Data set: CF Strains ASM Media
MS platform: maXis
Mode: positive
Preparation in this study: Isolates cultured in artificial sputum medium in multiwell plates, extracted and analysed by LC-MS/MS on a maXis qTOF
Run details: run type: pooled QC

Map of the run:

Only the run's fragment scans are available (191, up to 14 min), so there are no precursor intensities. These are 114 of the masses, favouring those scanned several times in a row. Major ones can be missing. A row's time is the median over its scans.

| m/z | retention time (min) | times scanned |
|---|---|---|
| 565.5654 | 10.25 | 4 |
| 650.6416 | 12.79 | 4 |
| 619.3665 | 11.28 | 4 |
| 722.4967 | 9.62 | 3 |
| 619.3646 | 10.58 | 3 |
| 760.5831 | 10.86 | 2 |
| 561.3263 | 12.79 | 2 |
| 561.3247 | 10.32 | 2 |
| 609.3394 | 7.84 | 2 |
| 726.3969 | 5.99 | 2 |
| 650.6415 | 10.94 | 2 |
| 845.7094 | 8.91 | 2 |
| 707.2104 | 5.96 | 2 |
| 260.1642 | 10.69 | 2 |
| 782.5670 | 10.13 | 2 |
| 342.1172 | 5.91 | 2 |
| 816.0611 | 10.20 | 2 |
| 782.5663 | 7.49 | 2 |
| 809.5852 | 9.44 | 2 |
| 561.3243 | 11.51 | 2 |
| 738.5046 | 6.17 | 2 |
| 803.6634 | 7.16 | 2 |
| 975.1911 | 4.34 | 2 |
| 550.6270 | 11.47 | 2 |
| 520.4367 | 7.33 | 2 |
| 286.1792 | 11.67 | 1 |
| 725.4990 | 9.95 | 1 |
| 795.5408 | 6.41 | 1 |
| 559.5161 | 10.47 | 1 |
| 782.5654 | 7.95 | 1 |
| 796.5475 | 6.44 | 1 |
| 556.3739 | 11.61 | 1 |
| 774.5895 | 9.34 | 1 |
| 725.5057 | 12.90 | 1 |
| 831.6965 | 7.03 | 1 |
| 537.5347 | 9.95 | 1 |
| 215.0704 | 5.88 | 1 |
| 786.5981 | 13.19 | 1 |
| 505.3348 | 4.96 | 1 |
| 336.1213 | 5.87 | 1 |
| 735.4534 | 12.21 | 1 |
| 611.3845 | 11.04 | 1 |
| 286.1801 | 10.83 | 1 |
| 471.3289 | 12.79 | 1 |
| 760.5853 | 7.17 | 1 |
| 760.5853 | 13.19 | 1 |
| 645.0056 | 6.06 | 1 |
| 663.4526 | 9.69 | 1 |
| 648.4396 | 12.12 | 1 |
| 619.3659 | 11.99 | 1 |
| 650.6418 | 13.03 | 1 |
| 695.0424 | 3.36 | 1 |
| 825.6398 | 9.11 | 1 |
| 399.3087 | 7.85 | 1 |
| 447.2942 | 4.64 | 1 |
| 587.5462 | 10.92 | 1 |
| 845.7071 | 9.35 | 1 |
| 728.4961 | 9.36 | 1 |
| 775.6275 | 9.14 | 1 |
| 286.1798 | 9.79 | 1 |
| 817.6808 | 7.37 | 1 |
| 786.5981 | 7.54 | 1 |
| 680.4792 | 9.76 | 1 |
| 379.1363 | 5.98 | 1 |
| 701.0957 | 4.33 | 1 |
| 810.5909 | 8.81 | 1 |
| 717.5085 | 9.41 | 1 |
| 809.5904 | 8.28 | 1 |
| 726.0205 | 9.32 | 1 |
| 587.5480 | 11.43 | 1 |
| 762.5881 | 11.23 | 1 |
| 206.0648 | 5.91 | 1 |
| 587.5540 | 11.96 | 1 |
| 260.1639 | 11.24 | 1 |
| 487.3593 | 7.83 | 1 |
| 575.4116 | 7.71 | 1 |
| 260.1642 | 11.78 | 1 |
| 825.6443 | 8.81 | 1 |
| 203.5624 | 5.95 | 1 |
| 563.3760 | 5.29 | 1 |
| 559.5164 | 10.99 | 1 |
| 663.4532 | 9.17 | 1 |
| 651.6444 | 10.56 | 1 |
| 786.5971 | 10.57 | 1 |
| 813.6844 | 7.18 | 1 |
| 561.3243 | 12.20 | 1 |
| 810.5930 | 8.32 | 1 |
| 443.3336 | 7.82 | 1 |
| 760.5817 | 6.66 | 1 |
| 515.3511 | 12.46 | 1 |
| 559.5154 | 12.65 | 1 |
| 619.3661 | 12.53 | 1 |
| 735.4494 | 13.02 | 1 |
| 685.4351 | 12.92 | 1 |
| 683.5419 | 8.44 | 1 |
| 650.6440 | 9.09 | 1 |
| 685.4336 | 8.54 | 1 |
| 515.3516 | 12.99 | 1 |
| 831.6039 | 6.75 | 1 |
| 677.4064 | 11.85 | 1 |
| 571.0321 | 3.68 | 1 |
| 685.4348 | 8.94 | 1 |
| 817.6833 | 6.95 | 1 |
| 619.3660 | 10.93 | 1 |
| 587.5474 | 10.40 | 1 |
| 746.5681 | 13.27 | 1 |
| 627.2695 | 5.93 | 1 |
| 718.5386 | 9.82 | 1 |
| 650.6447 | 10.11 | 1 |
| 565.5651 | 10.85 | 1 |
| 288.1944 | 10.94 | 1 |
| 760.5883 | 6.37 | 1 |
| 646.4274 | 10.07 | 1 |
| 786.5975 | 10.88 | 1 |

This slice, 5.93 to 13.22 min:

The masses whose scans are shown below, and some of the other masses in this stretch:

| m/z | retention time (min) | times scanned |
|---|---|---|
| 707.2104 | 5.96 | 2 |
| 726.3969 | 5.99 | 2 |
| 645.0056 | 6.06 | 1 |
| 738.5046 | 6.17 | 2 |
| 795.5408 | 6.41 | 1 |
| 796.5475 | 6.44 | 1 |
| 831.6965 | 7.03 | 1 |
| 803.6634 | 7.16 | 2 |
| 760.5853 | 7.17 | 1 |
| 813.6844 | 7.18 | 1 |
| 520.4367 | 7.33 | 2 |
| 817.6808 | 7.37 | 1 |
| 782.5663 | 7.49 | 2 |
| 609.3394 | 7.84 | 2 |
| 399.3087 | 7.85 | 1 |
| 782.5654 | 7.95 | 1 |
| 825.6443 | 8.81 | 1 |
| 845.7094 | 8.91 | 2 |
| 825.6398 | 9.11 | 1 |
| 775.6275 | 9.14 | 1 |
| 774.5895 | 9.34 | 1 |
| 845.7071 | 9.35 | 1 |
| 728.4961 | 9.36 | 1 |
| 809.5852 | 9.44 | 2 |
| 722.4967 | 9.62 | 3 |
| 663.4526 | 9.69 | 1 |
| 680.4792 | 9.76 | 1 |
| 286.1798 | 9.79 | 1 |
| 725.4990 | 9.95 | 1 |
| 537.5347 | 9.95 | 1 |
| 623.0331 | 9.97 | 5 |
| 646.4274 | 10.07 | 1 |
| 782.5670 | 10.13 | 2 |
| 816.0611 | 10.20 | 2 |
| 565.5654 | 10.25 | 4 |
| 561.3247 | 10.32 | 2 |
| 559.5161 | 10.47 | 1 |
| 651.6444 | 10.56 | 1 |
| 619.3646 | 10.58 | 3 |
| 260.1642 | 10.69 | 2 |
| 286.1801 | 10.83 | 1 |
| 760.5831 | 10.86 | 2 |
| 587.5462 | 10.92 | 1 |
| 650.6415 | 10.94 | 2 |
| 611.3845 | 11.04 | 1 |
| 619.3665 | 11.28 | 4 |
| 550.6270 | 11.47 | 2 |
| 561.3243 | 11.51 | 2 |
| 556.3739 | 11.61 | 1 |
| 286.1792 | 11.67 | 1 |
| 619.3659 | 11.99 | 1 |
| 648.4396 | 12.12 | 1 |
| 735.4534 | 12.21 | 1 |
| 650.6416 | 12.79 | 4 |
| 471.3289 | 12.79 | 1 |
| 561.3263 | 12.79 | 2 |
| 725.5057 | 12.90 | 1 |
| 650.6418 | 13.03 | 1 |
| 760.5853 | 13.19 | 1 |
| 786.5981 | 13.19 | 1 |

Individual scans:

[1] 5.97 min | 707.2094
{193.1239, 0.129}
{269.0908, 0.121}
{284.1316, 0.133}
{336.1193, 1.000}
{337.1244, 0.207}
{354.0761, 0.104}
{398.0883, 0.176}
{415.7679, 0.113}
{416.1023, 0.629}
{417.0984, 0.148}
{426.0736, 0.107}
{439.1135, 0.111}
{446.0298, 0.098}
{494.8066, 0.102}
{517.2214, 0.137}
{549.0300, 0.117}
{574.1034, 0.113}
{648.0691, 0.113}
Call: Formula candidates: C23H39N4O21+ 0.09.

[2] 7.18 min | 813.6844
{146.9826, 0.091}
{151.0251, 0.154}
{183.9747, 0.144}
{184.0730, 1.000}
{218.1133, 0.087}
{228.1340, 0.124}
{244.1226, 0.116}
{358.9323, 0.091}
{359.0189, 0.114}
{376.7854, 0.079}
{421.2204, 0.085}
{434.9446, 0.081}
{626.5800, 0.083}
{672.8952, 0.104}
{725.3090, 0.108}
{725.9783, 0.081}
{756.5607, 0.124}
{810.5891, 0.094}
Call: Probably SM 42:2;O2, C47H93N2O6P, as [M+H]+. Estimated probability 0.75.

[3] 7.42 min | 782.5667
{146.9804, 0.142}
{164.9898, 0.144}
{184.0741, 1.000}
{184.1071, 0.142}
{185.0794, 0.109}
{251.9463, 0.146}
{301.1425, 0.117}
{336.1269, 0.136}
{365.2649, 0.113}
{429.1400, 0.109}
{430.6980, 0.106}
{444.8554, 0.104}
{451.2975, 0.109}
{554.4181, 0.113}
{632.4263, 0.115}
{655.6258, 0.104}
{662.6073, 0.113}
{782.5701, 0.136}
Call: C44H81NO8P+; most likely C44H80NO8P as [M+H]+. No structure assigned. Estimated probability 0.75. Likely class: Glycerophospholipids.

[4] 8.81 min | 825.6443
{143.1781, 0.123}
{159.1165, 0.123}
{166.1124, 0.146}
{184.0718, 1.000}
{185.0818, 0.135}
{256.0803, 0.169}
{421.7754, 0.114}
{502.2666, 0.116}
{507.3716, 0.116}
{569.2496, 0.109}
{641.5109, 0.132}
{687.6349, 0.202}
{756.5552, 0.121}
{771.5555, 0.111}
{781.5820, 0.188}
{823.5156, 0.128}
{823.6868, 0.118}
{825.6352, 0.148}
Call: A weak lead: SM 42:4;O3, C47H89N2O7P, [M+H]+. A better scan would help confirm this. Estimated probability 0.65.

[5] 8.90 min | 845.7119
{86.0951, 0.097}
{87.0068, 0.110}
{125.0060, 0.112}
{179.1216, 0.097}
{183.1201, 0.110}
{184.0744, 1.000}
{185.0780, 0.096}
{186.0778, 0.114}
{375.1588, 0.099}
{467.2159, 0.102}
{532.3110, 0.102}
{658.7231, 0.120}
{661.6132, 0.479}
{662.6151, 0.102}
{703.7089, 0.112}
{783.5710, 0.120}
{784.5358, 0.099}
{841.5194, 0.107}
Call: Probably PC O-40:2, C48H94NO7P, as [M+NH4]+. Estimated probability 0.75.

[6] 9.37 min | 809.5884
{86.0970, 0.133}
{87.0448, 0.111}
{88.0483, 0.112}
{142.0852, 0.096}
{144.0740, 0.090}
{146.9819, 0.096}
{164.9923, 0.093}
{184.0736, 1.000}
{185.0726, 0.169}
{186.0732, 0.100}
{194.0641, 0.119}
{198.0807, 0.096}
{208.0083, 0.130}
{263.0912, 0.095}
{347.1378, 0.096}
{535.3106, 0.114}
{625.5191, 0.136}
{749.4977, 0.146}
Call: Ion formula probably C45H82N2O8P+. A better scan would help confirm this. Estimated probability 0.66.

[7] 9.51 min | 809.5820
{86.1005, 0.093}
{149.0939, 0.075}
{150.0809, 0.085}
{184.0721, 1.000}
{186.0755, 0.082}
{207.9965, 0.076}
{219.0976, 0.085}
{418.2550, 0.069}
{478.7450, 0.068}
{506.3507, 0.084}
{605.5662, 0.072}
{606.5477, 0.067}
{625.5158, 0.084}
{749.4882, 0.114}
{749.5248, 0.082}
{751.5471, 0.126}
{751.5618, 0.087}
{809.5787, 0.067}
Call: C45H82N2O8P+; most likely C45H78NO8P as [M+NH4]+. No structure assigned. Estimated probability 0.75.

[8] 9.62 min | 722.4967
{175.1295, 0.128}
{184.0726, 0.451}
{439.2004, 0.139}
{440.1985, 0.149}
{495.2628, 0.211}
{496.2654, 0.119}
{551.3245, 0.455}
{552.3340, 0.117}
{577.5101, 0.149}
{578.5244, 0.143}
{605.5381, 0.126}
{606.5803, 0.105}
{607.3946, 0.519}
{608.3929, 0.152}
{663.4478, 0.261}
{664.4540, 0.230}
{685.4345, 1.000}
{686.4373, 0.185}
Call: Ion formula probably C37H73NO10P+. Estimated probability 0.58.

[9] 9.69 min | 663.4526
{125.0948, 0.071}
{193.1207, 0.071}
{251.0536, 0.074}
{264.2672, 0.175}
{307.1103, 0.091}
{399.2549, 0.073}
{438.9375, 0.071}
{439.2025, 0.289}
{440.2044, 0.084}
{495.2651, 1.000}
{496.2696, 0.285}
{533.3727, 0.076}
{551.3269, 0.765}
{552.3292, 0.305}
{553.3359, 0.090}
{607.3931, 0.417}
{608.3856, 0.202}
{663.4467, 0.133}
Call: [M+H]+ of C42H63O4P. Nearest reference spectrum Tris(2,4-di-tert-butylphenyl)phosphate, CC(C)(C)c1ccc(OP(=O)(Oc2ccc(C(C)(C)C)cc2C(C)(C)C)Oc2ccc(C(C)(C)C)cc2C(C)(C)C)c(C(C)(C)C)c1; the fit is partial, so an isomer is as likely. Class: Organic phosphoric acids and derivatives.

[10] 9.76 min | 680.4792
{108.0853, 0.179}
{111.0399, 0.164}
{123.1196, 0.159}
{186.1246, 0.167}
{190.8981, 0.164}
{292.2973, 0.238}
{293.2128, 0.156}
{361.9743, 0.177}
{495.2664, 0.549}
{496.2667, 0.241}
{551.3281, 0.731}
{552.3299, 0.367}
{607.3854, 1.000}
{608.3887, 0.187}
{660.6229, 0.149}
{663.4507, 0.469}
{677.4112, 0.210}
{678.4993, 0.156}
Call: Comes out with scan 9, and the two masses fit one molecule, C42H63O4P, as [M+H]+ there and [M+NH4]+ here. That would make the ion C42H67NO4P+.

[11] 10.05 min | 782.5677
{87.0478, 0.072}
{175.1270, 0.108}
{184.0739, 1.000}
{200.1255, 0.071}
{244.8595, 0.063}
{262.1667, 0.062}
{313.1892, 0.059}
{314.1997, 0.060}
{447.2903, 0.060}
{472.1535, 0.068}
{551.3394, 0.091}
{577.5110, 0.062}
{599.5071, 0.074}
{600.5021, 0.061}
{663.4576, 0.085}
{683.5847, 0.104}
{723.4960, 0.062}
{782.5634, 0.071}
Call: C44H81NO8P+; most likely C44H80NO8P as [M+H]+. No structure assigned. Estimated probability 0.84. Likely class: Glycerophospholipids.

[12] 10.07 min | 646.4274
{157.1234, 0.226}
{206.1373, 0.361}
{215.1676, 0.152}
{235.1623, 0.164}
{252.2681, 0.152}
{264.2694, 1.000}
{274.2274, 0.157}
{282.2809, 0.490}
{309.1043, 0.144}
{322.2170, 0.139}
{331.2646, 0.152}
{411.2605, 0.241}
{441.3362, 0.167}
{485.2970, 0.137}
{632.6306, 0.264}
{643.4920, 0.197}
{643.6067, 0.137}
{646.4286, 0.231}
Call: Fragments with one fitting formula: 157.1234 C9H17O2+.

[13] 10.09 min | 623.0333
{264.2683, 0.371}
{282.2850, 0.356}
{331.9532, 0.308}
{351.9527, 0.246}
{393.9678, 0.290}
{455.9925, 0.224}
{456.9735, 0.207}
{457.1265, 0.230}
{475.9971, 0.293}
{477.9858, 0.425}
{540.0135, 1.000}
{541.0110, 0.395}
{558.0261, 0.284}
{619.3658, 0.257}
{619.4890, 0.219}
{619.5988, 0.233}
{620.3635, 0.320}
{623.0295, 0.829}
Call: Unknown.

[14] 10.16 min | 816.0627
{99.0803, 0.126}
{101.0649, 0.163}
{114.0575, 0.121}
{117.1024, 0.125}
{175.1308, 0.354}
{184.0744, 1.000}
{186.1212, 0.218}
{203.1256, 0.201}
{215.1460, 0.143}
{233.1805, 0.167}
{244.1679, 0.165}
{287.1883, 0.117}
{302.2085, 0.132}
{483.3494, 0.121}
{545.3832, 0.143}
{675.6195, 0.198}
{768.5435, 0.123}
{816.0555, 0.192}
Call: Fragments with one fitting formula: 117.1024 C5H13N2O+.

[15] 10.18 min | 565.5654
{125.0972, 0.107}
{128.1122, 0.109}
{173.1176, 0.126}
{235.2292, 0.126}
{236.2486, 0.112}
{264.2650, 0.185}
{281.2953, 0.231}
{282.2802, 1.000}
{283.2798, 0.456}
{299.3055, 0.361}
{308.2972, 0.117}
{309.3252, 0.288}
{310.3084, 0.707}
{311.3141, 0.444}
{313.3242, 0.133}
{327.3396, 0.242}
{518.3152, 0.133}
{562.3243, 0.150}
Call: Ion formula probably C36H73N2O2+. Estimated probability 0.58.
Ranked candidates for C36H72N2O2 [M+H]+: N-[2-(hexadecanoylamino)ethyl]octadecanamide, CCCCCCCCCCCCCCCCCC(=O)NCCNC(=O)CCCCCCCCCCCCCCC 37%; N-[4-(hexadecanoylamino)butyl]hexadecanamide, CCCCCCCCCCCCCCCC(=O)NCCCCNC(=O)CCCCCCCCCCCCCCC 3%; other 60%

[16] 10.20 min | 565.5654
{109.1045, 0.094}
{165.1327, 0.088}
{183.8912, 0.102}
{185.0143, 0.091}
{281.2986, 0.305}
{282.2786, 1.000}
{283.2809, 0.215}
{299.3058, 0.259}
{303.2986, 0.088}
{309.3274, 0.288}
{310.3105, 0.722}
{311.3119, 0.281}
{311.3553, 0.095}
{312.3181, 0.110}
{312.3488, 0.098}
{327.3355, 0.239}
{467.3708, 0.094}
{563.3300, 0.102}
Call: Tentatively N-[2-(hexadecanoylamino)ethyl]octadecanamide, CCCCCCCCCCCCCCCCCC(=O)NCCNC(=O)CCCCCCCCCCCCCCC or a related isomer (C36H72N2O2, [M+H]+). Estimated probability 0.68.

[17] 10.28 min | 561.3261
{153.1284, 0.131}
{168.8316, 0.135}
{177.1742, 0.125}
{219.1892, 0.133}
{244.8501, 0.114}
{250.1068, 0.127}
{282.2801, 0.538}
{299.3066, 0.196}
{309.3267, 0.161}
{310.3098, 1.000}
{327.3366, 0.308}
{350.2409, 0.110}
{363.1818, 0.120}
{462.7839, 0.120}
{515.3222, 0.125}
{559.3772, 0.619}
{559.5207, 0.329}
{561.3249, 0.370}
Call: Losses from the precursor: CH2O2 to 515.3222. Fragments with one fitting formula: 153.1284 C10H17O+.

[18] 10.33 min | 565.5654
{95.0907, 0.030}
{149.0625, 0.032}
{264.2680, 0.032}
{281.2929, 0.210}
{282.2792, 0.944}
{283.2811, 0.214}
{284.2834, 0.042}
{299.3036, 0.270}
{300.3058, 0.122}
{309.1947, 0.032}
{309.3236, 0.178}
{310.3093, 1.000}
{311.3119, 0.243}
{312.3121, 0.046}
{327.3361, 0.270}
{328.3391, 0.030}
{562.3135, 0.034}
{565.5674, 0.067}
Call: Likely N-[2-(hexadecanoylamino)ethyl]octadecanamide, CCCCCCCCCCCCCCCCCC(=O)NCCNC(=O)CCCCCCCCCCCCCCC or a close isomer (C36H72N2O2, [M+H]+). Estimated probability 0.72.

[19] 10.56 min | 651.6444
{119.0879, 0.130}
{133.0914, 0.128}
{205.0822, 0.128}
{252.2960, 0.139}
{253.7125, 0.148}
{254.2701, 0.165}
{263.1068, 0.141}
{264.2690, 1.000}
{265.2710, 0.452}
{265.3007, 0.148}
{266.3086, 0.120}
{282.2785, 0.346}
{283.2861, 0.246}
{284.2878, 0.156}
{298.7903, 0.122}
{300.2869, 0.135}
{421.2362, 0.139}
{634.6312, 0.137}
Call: Ion formula probably C42H84NO3+. The selected precursor is its M+1 isotope peak.

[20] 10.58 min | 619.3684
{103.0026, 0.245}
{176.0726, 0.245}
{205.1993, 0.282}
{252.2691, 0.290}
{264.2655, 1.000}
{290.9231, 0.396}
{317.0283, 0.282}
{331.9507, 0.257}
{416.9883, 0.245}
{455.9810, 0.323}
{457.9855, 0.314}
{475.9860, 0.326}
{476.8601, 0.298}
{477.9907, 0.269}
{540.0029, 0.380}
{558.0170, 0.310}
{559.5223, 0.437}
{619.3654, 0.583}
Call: Fragments with one fitting formula: 103.0026 C3H3O4+.

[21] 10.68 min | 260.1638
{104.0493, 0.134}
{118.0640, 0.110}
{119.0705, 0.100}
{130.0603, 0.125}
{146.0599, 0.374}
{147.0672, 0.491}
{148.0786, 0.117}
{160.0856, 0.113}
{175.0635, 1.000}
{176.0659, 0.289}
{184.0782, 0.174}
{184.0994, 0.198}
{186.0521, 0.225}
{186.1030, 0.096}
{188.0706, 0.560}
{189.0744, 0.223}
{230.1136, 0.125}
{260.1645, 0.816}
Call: C16H22NO2+; most likely C16H21NO2 as [M+H]+. No structure assigned. A better scan would help confirm this. Estimated probability 0.91.
Ranked candidates for C16H21NO2 [M+H]+: 2-heptyl-3-hydroxy-4(1H)-Quinolone, CCCCCCCc1nc2ccccc2c(O)c1O 31%; other 69%

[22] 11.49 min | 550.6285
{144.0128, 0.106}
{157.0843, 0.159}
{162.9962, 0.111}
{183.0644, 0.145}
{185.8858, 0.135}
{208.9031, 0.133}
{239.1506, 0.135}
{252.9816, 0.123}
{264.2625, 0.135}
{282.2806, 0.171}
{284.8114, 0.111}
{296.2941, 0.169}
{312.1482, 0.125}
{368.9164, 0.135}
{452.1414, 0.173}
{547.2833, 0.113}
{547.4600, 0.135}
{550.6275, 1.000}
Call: Ion formula probably C38H80N+. Some main peaks are unassigned, so the spectrum may be mixed.

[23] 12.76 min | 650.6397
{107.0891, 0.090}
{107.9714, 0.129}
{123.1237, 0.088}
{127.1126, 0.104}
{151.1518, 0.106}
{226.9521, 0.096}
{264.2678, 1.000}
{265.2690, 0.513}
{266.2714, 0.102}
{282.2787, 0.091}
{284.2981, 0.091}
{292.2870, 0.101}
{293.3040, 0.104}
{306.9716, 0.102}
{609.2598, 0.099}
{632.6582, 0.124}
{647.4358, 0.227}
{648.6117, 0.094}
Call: Ion formula C42H84NO3+; adduct and structure open. A better scan would help confirm this. Some main peaks are unassigned, so the spectrum may be mixed.

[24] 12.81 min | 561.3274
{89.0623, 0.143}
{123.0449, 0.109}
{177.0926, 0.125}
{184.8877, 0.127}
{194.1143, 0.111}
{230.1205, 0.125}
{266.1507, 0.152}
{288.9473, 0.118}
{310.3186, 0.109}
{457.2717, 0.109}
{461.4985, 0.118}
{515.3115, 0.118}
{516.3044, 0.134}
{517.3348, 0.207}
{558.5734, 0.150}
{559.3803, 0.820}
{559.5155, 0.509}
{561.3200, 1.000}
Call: Losses from the precursor: CO2 to 517.3348, CH3NO to 516.3044. Fragments with one fitting formula: 123.0449 C7H7O2+.

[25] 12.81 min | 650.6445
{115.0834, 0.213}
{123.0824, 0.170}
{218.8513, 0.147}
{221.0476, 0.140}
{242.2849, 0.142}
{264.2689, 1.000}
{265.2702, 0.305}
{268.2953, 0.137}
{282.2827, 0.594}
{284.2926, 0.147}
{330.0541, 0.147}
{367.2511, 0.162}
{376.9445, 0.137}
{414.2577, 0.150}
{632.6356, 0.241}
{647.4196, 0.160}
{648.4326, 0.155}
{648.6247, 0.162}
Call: C42H84NO3+; most likely C42H83NO3 as [M+H]+. No structure assigned. Some main peaks are unassigned, so the spectrum may be mixed.

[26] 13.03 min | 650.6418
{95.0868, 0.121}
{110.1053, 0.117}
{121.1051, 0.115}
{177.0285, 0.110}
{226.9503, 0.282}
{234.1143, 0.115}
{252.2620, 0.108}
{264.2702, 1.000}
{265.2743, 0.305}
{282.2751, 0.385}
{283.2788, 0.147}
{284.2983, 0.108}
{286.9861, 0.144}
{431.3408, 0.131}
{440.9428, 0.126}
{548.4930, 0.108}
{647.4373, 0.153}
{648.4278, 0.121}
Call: Probably Cer 42:1;O2, C42H83NO3, as [M+H]+. Some main peaks are unassigned, so the spectrum may be mixed.

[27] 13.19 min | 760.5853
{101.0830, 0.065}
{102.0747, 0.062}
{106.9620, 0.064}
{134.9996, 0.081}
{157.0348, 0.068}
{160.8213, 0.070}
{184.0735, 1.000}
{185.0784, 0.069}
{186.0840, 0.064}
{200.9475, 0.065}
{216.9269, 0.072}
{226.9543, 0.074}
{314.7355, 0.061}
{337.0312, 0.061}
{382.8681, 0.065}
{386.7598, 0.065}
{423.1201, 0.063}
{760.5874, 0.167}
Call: Probably PC 34:1, C42H82NO8P, as [M+H]+. Estimated probability 0.75.

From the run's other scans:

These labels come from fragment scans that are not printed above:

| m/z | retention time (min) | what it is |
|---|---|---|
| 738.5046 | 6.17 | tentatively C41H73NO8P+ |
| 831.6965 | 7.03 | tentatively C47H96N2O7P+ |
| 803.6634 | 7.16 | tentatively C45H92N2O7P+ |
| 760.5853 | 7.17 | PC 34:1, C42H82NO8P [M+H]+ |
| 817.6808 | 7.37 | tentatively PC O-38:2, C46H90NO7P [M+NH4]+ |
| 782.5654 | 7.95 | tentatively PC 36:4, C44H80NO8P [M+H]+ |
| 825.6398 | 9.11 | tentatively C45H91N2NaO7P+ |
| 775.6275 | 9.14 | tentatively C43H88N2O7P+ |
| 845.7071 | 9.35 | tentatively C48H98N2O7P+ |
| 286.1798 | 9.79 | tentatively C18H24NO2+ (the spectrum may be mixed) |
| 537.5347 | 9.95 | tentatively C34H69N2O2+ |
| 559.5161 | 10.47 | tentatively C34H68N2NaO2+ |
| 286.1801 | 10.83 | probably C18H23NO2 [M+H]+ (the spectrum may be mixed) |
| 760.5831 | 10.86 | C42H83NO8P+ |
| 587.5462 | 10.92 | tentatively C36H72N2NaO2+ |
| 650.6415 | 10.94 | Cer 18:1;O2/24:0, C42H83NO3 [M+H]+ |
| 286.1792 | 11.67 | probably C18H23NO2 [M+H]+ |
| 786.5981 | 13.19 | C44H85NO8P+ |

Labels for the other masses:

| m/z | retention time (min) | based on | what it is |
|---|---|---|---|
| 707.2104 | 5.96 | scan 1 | unknown |
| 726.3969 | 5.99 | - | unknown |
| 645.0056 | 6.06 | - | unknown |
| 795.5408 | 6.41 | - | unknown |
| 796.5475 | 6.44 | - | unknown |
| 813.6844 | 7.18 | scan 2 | likely SM 42:2;O2, C47H93N2O6P [M+H]+ |
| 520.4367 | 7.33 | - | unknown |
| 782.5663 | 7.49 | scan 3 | probably C44H80NO8P [M+H]+ |
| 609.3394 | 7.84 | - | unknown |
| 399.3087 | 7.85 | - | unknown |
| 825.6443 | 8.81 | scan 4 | tentatively SM 42:4;O3, C47H89N2O7P [M+H]+ |
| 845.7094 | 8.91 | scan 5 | likely PC O-40:2, C48H94NO7P [M+NH4]+ |
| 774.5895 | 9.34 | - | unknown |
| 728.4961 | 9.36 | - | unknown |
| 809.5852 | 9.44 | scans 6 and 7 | probably C45H78NO8P [M+NH4]+ |
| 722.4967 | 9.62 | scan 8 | tentatively C37H73NO10P+ |
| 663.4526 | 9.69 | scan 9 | tentatively Tris(2,4-di-tert-butylphenyl)phosphate or an isomer, C42H63O4P [M+H]+, usually a lab contaminant |
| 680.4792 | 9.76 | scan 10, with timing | probably [M+NH4]+ of the molecule that gives 663.4526 (tentatively Tris(2,4-di-tert-butylphenyl)phosphate or an isomer), usually a lab contaminant |
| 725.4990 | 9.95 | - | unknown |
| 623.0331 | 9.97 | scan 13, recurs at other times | unknown (perhaps background, or a peak's tail) |
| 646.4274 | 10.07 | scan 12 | unknown |
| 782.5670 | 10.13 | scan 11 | probably C44H80NO8P [M+H]+ |
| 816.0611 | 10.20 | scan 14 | unknown |
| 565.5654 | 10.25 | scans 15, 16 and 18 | likely N-[2-(hexadecanoylamino)ethyl]octadecanamide or an isomer, C36H72N2O2 [M+H]+, usually a lab contaminant |
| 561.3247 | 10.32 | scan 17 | unknown |
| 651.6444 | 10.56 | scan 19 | perhaps an isotope peak of C42H84NO3+ |
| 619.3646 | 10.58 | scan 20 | unknown |
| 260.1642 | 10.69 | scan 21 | probably C16H21NO2 [M+H]+ |
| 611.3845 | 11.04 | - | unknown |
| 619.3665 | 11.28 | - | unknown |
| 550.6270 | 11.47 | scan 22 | tentatively C38H80N+ (the spectrum may be mixed) |
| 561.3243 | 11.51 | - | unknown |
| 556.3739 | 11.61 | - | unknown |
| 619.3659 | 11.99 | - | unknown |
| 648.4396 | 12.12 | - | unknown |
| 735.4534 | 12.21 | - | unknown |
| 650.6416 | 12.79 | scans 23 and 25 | probably C42H83NO3 [M+H]+ (the spectrum may be mixed) |
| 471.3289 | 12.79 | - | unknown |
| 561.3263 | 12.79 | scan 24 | unknown |
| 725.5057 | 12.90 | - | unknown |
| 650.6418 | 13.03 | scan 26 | likely Cer 42:1;O2, C42H83NO3 [M+H]+ (the spectrum may be mixed) |
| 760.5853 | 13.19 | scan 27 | likely PC 34:1, C42H82NO8P [M+H]+ |

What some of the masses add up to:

- At 9.69 min, 2 masses probably come from one molecule, tentatively Tris(2,4-di-tert-butylphenyl)phosphate or an isomer (C42H63O4P), usually a lab contaminant: 663.4526 [M+H]+ and 680.4792 [M+NH4]+.